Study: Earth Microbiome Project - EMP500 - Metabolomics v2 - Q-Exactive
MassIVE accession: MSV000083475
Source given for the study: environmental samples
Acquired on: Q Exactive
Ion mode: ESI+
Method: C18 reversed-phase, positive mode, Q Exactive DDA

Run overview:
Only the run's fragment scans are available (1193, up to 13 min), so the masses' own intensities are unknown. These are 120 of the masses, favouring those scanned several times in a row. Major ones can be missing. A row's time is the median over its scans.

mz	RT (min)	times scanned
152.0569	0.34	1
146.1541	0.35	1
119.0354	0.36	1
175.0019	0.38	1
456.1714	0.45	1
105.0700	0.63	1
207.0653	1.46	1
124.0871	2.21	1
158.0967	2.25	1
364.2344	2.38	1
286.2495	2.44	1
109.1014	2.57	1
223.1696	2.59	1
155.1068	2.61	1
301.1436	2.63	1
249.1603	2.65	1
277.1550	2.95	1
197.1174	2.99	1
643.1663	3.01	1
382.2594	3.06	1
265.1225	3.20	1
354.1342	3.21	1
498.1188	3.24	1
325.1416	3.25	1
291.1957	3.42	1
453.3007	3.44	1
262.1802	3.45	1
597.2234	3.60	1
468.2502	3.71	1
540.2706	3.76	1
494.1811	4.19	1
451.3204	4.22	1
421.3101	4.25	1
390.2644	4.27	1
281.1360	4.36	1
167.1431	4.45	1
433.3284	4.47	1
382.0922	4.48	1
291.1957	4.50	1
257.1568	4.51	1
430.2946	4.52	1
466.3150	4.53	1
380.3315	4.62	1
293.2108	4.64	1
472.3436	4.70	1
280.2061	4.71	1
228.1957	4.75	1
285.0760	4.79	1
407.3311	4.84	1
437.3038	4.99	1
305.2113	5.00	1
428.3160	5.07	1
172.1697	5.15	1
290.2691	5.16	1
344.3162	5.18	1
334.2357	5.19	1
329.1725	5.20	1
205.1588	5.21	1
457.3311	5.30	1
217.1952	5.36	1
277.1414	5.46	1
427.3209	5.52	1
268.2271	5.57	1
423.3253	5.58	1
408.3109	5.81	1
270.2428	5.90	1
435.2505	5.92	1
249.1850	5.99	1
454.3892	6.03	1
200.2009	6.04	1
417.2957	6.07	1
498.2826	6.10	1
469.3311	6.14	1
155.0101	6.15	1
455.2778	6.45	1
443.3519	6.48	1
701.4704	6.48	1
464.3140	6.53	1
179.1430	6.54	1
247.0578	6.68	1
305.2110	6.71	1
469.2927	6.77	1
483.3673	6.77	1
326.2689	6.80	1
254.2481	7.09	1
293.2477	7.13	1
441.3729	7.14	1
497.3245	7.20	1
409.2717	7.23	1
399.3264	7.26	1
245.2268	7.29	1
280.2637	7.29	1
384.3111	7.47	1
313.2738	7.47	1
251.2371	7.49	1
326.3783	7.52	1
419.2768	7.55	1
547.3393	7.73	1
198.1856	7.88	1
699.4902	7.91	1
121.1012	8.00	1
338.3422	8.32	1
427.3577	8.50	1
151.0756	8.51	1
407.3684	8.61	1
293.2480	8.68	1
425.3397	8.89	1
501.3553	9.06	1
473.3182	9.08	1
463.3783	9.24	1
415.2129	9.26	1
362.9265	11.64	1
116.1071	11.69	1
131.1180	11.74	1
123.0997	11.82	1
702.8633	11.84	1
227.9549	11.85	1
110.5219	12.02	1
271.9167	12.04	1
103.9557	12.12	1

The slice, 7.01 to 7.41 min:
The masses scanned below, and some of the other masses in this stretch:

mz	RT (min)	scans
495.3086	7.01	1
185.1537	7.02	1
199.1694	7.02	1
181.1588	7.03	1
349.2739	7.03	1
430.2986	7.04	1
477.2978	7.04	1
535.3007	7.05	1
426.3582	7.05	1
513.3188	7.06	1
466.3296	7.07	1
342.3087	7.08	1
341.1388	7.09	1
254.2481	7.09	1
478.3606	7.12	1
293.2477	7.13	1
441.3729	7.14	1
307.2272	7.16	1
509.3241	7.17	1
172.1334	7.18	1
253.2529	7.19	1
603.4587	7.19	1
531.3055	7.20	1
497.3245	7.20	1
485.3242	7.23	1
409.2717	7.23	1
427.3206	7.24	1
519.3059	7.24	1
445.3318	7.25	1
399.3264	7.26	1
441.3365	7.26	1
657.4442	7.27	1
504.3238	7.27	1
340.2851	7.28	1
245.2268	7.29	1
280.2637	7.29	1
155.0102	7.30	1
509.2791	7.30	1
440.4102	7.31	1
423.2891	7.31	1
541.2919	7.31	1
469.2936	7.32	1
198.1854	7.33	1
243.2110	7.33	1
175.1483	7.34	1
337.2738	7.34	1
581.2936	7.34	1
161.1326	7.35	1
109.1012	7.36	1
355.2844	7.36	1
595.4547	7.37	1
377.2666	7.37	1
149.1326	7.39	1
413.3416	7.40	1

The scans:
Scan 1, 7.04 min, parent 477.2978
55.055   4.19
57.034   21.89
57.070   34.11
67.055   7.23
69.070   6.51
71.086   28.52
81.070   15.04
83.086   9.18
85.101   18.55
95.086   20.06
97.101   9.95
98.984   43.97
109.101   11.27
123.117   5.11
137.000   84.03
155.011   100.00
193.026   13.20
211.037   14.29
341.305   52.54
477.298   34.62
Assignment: Composition C24H46O7P+; not identified further. This ion alone may not settle the call.
Peak formulas, by exact mass: 55.055 C4H7+; 57.034 C3H5O+; 57.070 C4H9+; 67.055 C5H7+; 69.070 C5H9+; 71.086 C5H11+; 81.070 C6H9+; 83.086 C6H11+; 85.101 C6H13+; 95.086 C7H11+; 97.101 C7H13+; 98.984 H4O4P+; 109.101 C8H13+; 123.117 C9H15+; 137.000 C3H6O4P+; 155.011 C3H8O5P+; 193.026 C6H10O5P+; 211.037 C6H12O6P+; 341.305 C21H41O3+ (loss of C3H5O4P); 477.298 C24H46O7P+ (precursor)

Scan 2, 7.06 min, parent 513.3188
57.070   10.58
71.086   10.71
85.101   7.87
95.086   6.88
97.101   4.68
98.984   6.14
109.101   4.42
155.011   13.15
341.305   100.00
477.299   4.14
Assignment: Probably LPG 18:0, C24H49O9P, as [M+H]+.
Peak formulas, by exact mass: 57.070 C4H9+; 71.086 C5H11+; 85.101 C6H13+; 95.086 C7H11+; 97.101 C7H13+; 98.984 H4O4P+; 109.101 C8H13+; 155.011 C3H8O5P+; 341.305 C21H41O3+ (loss of C3H9O6P); 477.299 C24H46O7P+ (loss of 2 H2O)

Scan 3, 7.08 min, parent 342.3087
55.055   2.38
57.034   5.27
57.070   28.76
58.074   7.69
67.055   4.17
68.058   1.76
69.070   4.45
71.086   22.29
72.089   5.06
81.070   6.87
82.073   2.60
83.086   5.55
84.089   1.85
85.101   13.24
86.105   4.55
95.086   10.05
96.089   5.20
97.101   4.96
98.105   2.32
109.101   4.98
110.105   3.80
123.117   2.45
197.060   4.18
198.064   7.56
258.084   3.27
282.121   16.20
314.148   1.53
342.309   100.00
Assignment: Probably MG 18:0, C21H42O4, as [M+H-H2O]+. The selected precursor is its M+1 isotope peak.

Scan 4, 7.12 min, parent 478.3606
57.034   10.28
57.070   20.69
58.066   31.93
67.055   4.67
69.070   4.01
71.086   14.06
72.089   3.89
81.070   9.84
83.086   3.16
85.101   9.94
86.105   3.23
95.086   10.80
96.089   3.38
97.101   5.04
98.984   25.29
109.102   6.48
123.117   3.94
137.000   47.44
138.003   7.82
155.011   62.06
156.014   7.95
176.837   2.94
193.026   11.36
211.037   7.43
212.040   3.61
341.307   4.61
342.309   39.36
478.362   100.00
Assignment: Fragments with one fitting formula: 123.117 C9H15+, 109.102 C8H13+, 97.101 C7H13+, 95.086 C7H11+, 85.101 C6H13+, 83.086 C6H11+, 81.070 C6H9+, 71.086 C5H11+, 69.070 C5H9+, 67.055 C5H7+, 57.034 C3H5O+.

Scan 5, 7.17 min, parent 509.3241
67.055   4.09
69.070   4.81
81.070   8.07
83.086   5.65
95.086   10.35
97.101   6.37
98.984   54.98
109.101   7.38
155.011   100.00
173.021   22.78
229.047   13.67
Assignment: Tentatively the lipid LPG O-19:2 (C25H49O8P, [M+H]+).
Peak formulas, by exact mass: 67.055 C5H7+; 69.070 C5H9+; 81.070 C6H9+; 83.086 C6H11+; 95.086 C7H11+; 97.101 C7H13+; 98.984 H4O4P+; 109.101 C8H13+; 155.011 C3H8O5P+; 173.021 C3H10O6P+; 229.047 C6H14O7P+

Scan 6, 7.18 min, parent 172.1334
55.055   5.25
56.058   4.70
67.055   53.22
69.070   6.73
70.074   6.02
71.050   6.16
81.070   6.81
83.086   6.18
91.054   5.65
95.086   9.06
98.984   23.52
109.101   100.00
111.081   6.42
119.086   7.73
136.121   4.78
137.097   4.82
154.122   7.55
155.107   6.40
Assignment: Composition C9H18NO2+; not identified further.
Peak formulas, by exact mass: 55.055 C4H7+ (loss of C5H11NO2); 67.055 C5H7+ (loss of C4H11NO2); 69.070 C5H9+ (loss of C4H9NO2); 71.050 C4H7O+ (loss of C5H11NO); 81.070 C6H9+ (loss of C3H9NO2); 83.086 C6H11+ (loss of C3H7NO2); 91.054 C7H7+; 95.086 C7H11+ (loss of C2H7NO2); 109.101 C8H13+ (loss of CH5NO2); 111.081 C7H11O+ (loss of C2H7NO); 119.086 C9H11+ (loss of 2 H2O + NH3); 137.097 C9H13O+ (loss of H2O + NH3); 154.122 C9H16NO+ (loss of H2O); 155.107 C9H15O2+ (loss of NH3)

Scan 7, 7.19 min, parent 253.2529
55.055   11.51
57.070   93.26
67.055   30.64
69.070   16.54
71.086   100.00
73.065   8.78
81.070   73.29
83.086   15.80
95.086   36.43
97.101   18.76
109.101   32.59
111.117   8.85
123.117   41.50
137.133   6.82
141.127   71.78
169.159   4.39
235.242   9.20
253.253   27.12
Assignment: Composition C17H33O+; not identified further. Likely class: Fatty Acyls.
Peak formulas, by exact mass: 55.055 C4H7+ (loss of C13H26O); 57.070 C4H9+ (loss of C13H24O); 67.055 C5H7+ (loss of C12H26O); 69.070 C5H9+ (loss of C12H24O); 71.086 C5H11+ (loss of C12H22O); 73.065 C4H9O+ (loss of C13H24); 81.070 C6H9+ (loss of C11H24O); 83.086 C6H11+ (loss of C11H22O); 95.086 C7H11+ (loss of C10H22O); 97.101 C7H13+ (loss of C10H20O); 109.101 C8H13+ (loss of C9H20O); 111.117 C8H15+ (loss of C9H18O); 123.117 C9H15+ (loss of C8H18O); 137.133 C10H17+ (loss of C7H16O); 141.127 C9H17O+ (loss of C8H16); 169.159 C11H21O+ (loss of C6H12); 235.242 C17H31+ (loss of H2O); 253.253 C17H33O+ (precursor)

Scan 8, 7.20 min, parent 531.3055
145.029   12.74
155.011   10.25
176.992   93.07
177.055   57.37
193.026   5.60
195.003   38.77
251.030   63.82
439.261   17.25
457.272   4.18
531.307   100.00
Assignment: Elutes with scan 5, and together they fit one molecule, C25H49O8P, as [M+H]+ there and [M+Na]+ here. Tentatively the lipid LPG O-19:2 (C25H49O8P, [M+Na]+). This ion alone may not settle the call.
Peak formulas, by exact mass: 145.029 C9H5O2+; 176.992 C3H7NaO5P+; 177.055 C10H9O3+; 195.003 C3H9NaO6P+; 251.030 C6H13NaO7P+; 439.261 C24H40O5P+; 457.272 C24H42O6P+; 531.307 C25H49NaO8P+ (precursor)

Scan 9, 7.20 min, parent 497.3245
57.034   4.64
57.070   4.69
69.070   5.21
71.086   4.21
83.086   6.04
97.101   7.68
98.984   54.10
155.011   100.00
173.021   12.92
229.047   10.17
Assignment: [M+H]+ of LPG O-18:1, C24H49O8P.
Peak formulas, by exact mass: 57.034 C3H5O+; 57.070 C4H9+; 69.070 C5H9+; 71.086 C5H11+; 83.086 C6H11+; 97.101 C7H13+; 98.984 H4O4P+; 155.011 C3H8O5P+; 173.021 C3H10O6P+; 229.047 C6H14O7P+

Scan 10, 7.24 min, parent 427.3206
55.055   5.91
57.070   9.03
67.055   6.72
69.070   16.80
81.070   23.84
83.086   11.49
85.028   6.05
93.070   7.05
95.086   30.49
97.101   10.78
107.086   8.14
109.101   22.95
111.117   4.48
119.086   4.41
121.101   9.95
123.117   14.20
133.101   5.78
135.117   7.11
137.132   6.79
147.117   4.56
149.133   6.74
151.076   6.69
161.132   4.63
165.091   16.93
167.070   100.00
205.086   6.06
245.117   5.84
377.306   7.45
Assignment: Composition C28H43O3+; not identified further. Likely class: Prenol lipids.
Peak formulas, by exact mass: 55.055 C4H7+; 57.070 C4H9+; 67.055 C5H7+; 69.070 C5H9+; 81.070 C6H9+; 83.086 C6H11+; 85.028 C4H5O2+; 93.070 C7H9+; 95.086 C7H11+; 97.101 C7H13+; 107.086 C8H11+; 109.101 C8H13+; 111.117 C8H15+; 119.086 C9H11+; 123.117 C9H15+; 137.132 C10H17+; 147.117 C11H15+; 149.133 C11H17+; 151.076 C9H11O2+; 161.132 C12H17+; 165.091 C10H13O2+; 167.070 C9H11O3+; 205.086 C12H13O3+; 245.117 C15H17O3+ (loss of C13H26); 377.306 C24H41O3+ (loss of C4H2)

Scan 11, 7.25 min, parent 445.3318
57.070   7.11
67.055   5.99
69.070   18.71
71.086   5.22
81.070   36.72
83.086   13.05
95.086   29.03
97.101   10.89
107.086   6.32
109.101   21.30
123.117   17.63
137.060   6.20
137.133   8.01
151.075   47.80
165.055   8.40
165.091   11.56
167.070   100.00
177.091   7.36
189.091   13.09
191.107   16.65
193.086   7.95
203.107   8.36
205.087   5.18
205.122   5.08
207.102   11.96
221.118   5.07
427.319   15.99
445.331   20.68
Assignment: Composition C28H45O4+; not identified further. Likely class: Prenol lipids.
Peak formulas, by exact mass: 57.070 C4H9+; 67.055 C5H7+; 69.070 C5H9+; 71.086 C5H11+; 81.070 C6H9+; 83.086 C6H11+; 95.086 C7H11+; 97.101 C7H13+; 107.086 C8H11+; 109.101 C8H13+; 123.117 C9H15+; 137.060 C8H9O2+; 137.133 C10H17+; 151.075 C9H11O2+; 165.055 C9H9O3+; 165.091 C10H13O2+; 167.070 C9H11O3+; 177.091 C11H13O2+; 189.091 C12H13O2+; 191.107 C12H15O2+; 193.086 C11H13O3+; 203.107 C13H15O2+; 205.087 C12H13O3+; 205.122 C13H17O2+; 207.102 C12H15O3+; 221.118 C13H17O3+; 445.331 C28H45O4+ (precursor)

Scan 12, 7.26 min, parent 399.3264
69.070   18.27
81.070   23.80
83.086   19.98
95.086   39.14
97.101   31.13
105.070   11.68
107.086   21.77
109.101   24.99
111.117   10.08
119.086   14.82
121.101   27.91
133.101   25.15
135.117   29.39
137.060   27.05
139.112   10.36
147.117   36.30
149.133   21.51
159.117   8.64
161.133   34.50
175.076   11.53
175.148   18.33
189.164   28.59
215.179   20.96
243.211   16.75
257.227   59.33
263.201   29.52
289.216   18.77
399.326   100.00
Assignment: C27H43O2+; most likely C27H46O4 as [M+H-2H2O]+. No structure assigned. Likely class: Steroids and steroid derivatives.
Candidates, with the chance of each: 3beta,7beta-Dihydroxy-5beta-cholestan-26-oic acid, CC(CCCC(C)C1CCC2C3C(O)CC4CC(O)CCC4(C)C3CCC12C)C(=O)O as [M+H-2H2O]+ (0.21); 3-hydroxy-5-cholestenoic acid, CC(CCCC(C)C1CCC2C3CC=C4CC(O)CCC4(C)C3CCC12C)C(=O)O as [M+H-H2O]+ (0.20); something else (0.59)
Peak formulas, by exact mass: 69.070 C5H9+; 81.070 C6H9+; 83.086 C6H11+; 95.086 C7H11+; 97.101 C7H13+; 105.070 C8H9+; 107.086 C8H11+; 109.101 C8H13+; 111.117 C8H15+; 119.086 C9H11+; 137.060 C8H9O2+; 139.112 C9H15O+; 147.117 C11H15+; 149.133 C11H17+; 159.117 C12H15+; 161.133 C12H17+; 175.076 C11H11O2+; 175.148 C13H19+; 189.164 C14H21+; 215.179 C16H23+ (loss of C11H20O2); 243.211 C18H27+ (loss of C9H16O2); 257.227 C19H29+ (loss of C8H14O2); 263.201 C17H27O2+ (loss of C10H16); 289.216 C19H29O2+ (loss of C8H14); 399.326 C27H43O2+ (precursor)

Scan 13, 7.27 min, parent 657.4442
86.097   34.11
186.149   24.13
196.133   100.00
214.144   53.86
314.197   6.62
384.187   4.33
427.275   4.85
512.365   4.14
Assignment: Level 2: Enniatin B | C33H57N3O9 | [M+NH4]+ | C1(C(C)C)OC(=O)C(C(C)C)N(C)C(=O)C(C(C)C)OC(=O)C(C(C)C)N(C)C(=O)C(C(C)C)OC(=O)C(C(C)C)N(C)C1=O.
Peak formulas, by exact mass: 86.097 C5H12N+; 186.149 C10H20NO2+; 196.133 C11H18NO2+; 214.144 C11H20NO3+; 314.197 C16H28NO5+

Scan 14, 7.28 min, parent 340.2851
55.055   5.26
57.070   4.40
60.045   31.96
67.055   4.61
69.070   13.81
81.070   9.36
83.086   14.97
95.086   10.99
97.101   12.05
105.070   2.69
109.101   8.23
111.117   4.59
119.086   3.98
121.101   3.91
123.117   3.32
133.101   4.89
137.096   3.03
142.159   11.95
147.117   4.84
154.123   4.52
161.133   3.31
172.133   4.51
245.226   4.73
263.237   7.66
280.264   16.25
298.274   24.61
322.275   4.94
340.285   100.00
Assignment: Composition C20H38NO3+; not identified further.
Peak formulas, by exact mass: 55.055 C4H7+; 57.070 C4H9+; 60.045 C2H6NO+; 67.055 C5H7+; 69.070 C5H9+; 81.070 C6H9+; 83.086 C6H11+; 95.086 C7H11+; 97.101 C7H13+; 105.070 C8H9+; 109.101 C8H13+; 111.117 C8H15+; 119.086 C9H11+; 123.117 C9H15+; 137.096 C9H13O+; 142.159 C9H20N+ (loss of C11H18O3); 147.117 C11H15+; 154.123 C9H16NO+ (loss of C11H22O2); 161.133 C12H17+; 172.133 C9H18NO2+ (loss of C11H20O); 245.226 C18H29+; 263.237 C18H31O+ (loss of C2H7NO2); 280.264 C18H34NO+ (loss of C2H4O2); 298.274 C18H36NO2+ (loss of C2H2O); 322.275 C20H36NO2+ (loss of H2O); 340.285 C20H38NO3+ (precursor)

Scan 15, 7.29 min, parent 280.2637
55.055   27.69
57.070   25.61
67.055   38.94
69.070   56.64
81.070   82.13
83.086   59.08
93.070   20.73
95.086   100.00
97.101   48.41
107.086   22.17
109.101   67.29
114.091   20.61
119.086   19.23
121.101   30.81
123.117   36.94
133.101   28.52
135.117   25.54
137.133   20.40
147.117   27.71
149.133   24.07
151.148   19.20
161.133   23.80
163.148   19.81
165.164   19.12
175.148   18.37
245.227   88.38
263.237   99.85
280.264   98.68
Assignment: Composition C18H34NO+; not identified further. Likely class: Fatty Acyls.
Peak formulas, by exact mass: 55.055 C4H7+; 57.070 C4H9+; 67.055 C5H7+; 69.070 C5H9+; 81.070 C6H9+ (loss of C12H25NO); 83.086 C6H11+ (loss of C12H23NO); 93.070 C7H9+ (loss of C11H25NO); 95.086 C7H11+ (loss of C11H23NO); 97.101 C7H13+ (loss of C11H21NO); 107.086 C8H11+ (loss of C10H23NO); 109.101 C8H13+ (loss of C10H21NO); 114.091 C6H12NO+ (loss of C12H22); 119.086 C9H11+; 123.117 C9H15+ (loss of C9H19NO); 137.133 C10H17+ (loss of C8H17NO); 147.117 C11H15+; 149.133 C11H17+ (loss of C7H17NO); 151.148 C11H19+ (loss of C7H15NO); 163.148 C12H19+ (loss of C6H15NO); 165.164 C12H21+ (loss of C6H13NO); 245.227 C18H29+ (loss of H2O + NH3); 263.237 C18H31O+ (loss of NH3); 280.264 C18H34NO+ (precursor)

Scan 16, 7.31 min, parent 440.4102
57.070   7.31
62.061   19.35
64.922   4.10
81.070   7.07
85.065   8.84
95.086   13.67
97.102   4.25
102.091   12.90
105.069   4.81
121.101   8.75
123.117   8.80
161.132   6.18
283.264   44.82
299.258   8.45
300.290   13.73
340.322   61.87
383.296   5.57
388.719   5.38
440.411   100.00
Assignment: C27H54NO3+; most likely C27H53NO3 as [M+H]+. No structure assigned.
Candidates for C27H53NO3 [M+H]+, with the chance of each: CCCCCCCCCCCCCCCC(=O)OCCN1C(C)(C)CC(O)CC1(C)C (in silico) (0.20); something else (0.80)
Peak formulas, by exact mass: 57.070 C4H9+; 62.061 C2H8NO+; 81.070 C6H9+; 85.065 C5H9O+; 95.086 C7H11+; 97.102 C7H13+; 102.091 C5H12NO+; 105.069 C8H9+; 123.117 C9H15+; 161.132 C12H17+; 283.264 C18H35O2+ (loss of C9H19NO); 299.258 C18H35O3+ (loss of C9H19N); 300.290 C18H38NO2+ (loss of C9H16O); 340.322 C21H42NO2+ (loss of C6H12O); 440.411 C27H54NO3+ (precursor)

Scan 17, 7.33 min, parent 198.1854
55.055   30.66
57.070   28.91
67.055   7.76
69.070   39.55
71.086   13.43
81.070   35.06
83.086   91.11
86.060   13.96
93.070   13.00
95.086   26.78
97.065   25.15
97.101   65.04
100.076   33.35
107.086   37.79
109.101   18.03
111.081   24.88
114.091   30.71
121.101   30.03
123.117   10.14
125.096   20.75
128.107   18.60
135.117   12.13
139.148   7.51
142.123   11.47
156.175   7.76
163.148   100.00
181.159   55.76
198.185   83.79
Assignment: Composition C12H24NO+; not identified further.
Peak formulas, by exact mass: 55.055 C4H7+ (loss of C8H17NO); 57.070 C4H9+ (loss of C8H15NO); 67.055 C5H7+ (loss of C7H17NO); 69.070 C5H9+ (loss of C7H15NO); 71.086 C5H11+ (loss of C7H13NO); 81.070 C6H9+ (loss of C6H15NO); 83.086 C6H11+ (loss of C6H13NO); 86.060 C4H8NO+ (loss of C8H16); 93.070 C7H9+; 95.086 C7H11+ (loss of C5H13NO); 97.065 C6H9O+ (loss of C6H15N); 97.101 C7H13+ (loss of C5H11NO); 100.076 C5H10NO+ (loss of C7H14); 107.086 C8H11+; 109.101 C8H13+ (loss of C4H11NO); 111.081 C7H11O+ (loss of C5H13N); 114.091 C6H12NO+ (loss of C6H12); 123.117 C9H15+ (loss of C3H9NO); 125.096 C8H13O+ (loss of C4H11N); 128.107 C7H14NO+ (loss of C5H10); 139.148 C10H19+ (loss of C2H5NO); 142.123 C8H16NO+ (loss of C4H8); 156.175 C10H22N+ (loss of C2H2O); 163.148 C12H19+ (loss of H2O + NH3); 181.159 C12H21O+ (loss of NH3); 198.185 C12H24NO+ (precursor)

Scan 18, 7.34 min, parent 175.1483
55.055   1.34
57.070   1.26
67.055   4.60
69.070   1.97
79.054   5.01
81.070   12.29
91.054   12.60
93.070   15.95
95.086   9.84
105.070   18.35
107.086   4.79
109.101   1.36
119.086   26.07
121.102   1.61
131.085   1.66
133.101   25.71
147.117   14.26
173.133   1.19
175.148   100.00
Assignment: Composition C13H19+; not identified further.
Peak formulas, by exact mass: 55.055 C4H7+ (loss of C9H12); 57.070 C4H9+ (loss of C9H10); 67.055 C5H7+ (loss of C8H12); 69.070 C5H9+ (loss of C8H10); 79.054 C6H7+ (loss of C7H12); 81.070 C6H9+ (loss of C7H10); 91.054 C7H7+ (loss of C6H12); 93.070 C7H9+ (loss of C6H10); 95.086 C7H11+ (loss of C6H8); 105.070 C8H9+ (loss of C5H10); 107.086 C8H11+ (loss of C5H8); 109.101 C8H13+ (loss of C5H6); 119.086 C9H11+ (loss of C4H8); 131.085 C10H11+ (loss of C3H8); 147.117 C11H15+ (loss of C2H4); 175.148 C13H19+ (precursor)

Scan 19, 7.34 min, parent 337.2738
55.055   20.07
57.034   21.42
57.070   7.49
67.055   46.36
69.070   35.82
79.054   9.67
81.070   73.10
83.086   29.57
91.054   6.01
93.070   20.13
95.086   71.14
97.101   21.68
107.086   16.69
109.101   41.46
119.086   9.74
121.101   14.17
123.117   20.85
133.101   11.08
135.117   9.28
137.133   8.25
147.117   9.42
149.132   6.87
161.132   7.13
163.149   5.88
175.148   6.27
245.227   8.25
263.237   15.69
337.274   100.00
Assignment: Composition C21H37O3+; not identified further.
Peak formulas, by exact mass: 55.055 C4H7+; 57.034 C3H5O+; 57.070 C4H9+; 67.055 C5H7+; 69.070 C5H9+; 79.054 C6H7+; 81.070 C6H9+; 83.086 C6H11+; 91.054 C7H7+; 93.070 C7H9+; 95.086 C7H11+; 97.101 C7H13+; 107.086 C8H11+; 109.101 C8H13+; 119.086 C9H11+; 123.117 C9H15+; 137.133 C10H17+; 147.117 C11H15+ (loss of C10H22O3); 149.132 C11H17+ (loss of C10H20O3); 161.132 C12H17+ (loss of C9H20O3); 163.149 C12H19+ (loss of C9H18O3); 175.148 C13H19+ (loss of C8H18O3); 245.227 C18H29+ (loss of C3H8O3); 263.237 C18H31O+ (loss of C3H6O2); 337.274 C21H37O3+ (precursor)

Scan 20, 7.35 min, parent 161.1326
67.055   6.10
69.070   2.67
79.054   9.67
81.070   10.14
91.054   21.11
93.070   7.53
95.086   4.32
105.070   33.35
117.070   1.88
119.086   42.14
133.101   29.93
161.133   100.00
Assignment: Composition C12H17+; not identified further.
Peak formulas, by exact mass: 67.055 C5H7+ (loss of C7H10); 69.070 C5H9+ (loss of C7H8); 79.054 C6H7+ (loss of C6H10); 81.070 C6H9+ (loss of C6H8); 91.054 C7H7+ (loss of C5H10); 93.070 C7H9+ (loss of C5H8); 95.086 C7H11+ (loss of C5H6); 105.070 C8H9+ (loss of C4H8); 117.070 C9H9+ (loss of C3H8); 119.086 C9H11+ (loss of C3H6); 161.133 C12H17+ (precursor)

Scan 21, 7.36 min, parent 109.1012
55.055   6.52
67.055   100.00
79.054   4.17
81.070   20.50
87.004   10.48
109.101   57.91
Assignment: Composition C8H13+; not identified further. May be an in-source fragment.
Peak formulas, by exact mass: 55.055 C4H7+ (loss of C4H6); 67.055 C5H7+ (loss of C3H6); 79.054 C6H7+ (loss of C2H6); 81.070 C6H9+ (loss of C2H4); 109.101 C8H13+ (precursor)

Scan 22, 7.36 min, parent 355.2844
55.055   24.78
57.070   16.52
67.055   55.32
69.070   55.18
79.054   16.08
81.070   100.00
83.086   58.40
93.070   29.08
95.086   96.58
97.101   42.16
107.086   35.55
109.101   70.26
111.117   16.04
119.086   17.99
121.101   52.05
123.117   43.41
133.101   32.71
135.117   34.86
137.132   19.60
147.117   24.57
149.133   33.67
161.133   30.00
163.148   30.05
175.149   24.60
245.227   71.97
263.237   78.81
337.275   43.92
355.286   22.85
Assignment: C21H39O4+; most likely C21H38O4 as [M+H]+. No structure assigned.
Peak formulas, by exact mass: 55.055 C4H7+; 57.070 C4H9+; 67.055 C5H7+; 69.070 C5H9+; 79.054 C6H7+; 81.070 C6H9+; 83.086 C6H11+; 93.070 C7H9+; 95.086 C7H11+; 97.101 C7H13+; 107.086 C8H11+; 109.101 C8H13+; 111.117 C8H15+; 119.086 C9H11+; 123.117 C9H15+; 137.132 C10H17+; 147.117 C11H15+; 149.133 C11H17+; 161.133 C12H17+; 163.148 C12H19+ (loss of C9H20O4); 175.149 C13H19+; 245.227 C18H29+; 263.237 C18H31O+ (loss of C3H8O3); 337.275 C21H37O3+ (loss of H2O); 355.286 C21H39O4+ (precursor)

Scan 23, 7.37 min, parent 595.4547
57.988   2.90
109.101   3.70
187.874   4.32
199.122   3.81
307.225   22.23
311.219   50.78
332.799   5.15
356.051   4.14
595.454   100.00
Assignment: C33H64NaO7+; most likely C33H64O7 as [M+Na]+. No structure assigned. This ion alone may not settle the call.
Peak formulas, by exact mass: 109.101 C8H13+; 307.225 C17H32NaO3+; 311.219 C16H32NaO4+; 595.454 C33H64NaO7+ (precursor)

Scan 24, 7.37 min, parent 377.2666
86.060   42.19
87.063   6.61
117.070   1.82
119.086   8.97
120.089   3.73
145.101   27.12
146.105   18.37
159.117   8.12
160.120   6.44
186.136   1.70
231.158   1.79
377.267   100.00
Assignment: Comes out with scan 22, and together they fit one molecule, C21H38O4, as [M+H]+ there and [M+Na]+ here. So this ion is probably C21H38NaO4+.

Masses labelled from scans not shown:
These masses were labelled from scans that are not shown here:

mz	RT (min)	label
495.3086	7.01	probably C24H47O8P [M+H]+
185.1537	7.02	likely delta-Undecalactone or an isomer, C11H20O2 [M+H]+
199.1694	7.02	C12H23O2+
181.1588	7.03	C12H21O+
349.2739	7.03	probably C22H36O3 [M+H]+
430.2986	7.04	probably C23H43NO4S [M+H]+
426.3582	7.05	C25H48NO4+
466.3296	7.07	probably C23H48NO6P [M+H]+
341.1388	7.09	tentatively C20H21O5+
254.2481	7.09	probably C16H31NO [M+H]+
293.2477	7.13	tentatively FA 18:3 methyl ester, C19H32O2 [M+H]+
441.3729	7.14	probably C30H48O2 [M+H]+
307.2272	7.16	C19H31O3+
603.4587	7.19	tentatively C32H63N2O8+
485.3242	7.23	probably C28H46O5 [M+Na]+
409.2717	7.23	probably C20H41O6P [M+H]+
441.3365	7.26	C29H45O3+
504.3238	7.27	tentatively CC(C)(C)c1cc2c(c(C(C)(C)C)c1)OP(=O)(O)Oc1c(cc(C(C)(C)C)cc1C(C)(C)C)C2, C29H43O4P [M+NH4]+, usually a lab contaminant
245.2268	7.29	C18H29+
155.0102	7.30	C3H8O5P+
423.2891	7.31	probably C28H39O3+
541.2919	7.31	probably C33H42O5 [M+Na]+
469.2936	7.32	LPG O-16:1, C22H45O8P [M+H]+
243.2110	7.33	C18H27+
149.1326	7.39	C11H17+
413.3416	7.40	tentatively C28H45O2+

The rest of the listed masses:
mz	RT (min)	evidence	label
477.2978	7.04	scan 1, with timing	probably [M+H-2H2O]+ of the molecule that gives 513.3188 (likely LPG 18:0)
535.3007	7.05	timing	probably [M+Na]+ of the molecule that gives 513.3188 (likely LPG 18:0)
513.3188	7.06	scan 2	likely LPG 18:0, C24H49O9P [M+H]+
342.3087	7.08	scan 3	perhaps an isotope peak of C21H41O3+
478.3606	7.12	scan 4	unknown
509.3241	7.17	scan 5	tentatively LPG O-19:2, C25H49O8P [M+H]+
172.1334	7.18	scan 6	C9H18NO2+
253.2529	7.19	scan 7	C17H33O+
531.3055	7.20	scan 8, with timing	probably [M+Na]+ of the molecule that gives 509.3241 (tentatively LPG O-19:2)
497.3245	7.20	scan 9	LPG O-18:1, C24H49O8P [M+H]+
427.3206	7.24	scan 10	C28H43O3+
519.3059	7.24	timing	probably [M+Na]+ of the molecule that gives 497.3245 (LPG O-18:1)
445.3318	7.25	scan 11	C28H45O4+
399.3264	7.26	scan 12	probably C27H46O4 [M+H-2H2O]+
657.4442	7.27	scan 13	putatively Enniatin B, C33H57N3O9 [M+NH4]+
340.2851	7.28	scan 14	C20H38NO3+
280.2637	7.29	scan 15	C18H34NO+
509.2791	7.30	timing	probably [M+Na]+ of the molecule that gives 504.3238 (C29H43O4P), usually a lab contaminant
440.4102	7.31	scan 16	probably C27H53NO3 [M+H]+
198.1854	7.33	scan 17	C12H24NO+
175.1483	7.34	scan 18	C13H19+
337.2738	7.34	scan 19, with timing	probably [M+H-H2O]+ of the molecule that gives 355.2844 (C21H38O4)
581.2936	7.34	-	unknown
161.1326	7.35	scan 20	C12H17+
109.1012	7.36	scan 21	C8H13+
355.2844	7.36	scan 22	probably C21H38O4 [M+H]+
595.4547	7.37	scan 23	probably C33H64O7 [M+Na]+
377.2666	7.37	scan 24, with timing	probably [M+Na]+ of the molecule that gives 355.2844 (C21H38O4)

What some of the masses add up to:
- At 7.06 min, 3 masses probably come from one molecule, likely LPG 18:0 (C24H49O9P): 513.3188 [M+H]+, 535.3007 [M+Na]+ and 477.2978 [M+H-2H2O]+.
- At 7.17 min, 2 masses probably come from one molecule, tentatively LPG O-19:2 (C25H49O8P): 509.3241 [M+H]+ and 531.3055 [M+Na]+.
- At 7.20 min, 2 masses probably come from one molecule, LPG O-18:1 (C24H49O8P): 497.3245 [M+H]+ and 519.3059 [M+Na]+.
- At 7.27 min, 2 masses probably come from one molecule, tentatively CC(C)(C)c1cc2c(c(C(C)(C)C)c1)OP(=O)(O)Oc1c(cc(C(C)(C)C)cc1C(C)(C)C)C2 (C29H43O4P), usually a lab contaminant: 504.3238 [M+NH4]+ and 509.2791 [M+Na]+.
- At 7.36 min, 3 masses probably come from one molecule, C21H38O4: 355.2844 [M+H]+, 377.2666 [M+Na]+ and 337.2738 [M+H-H2O]+.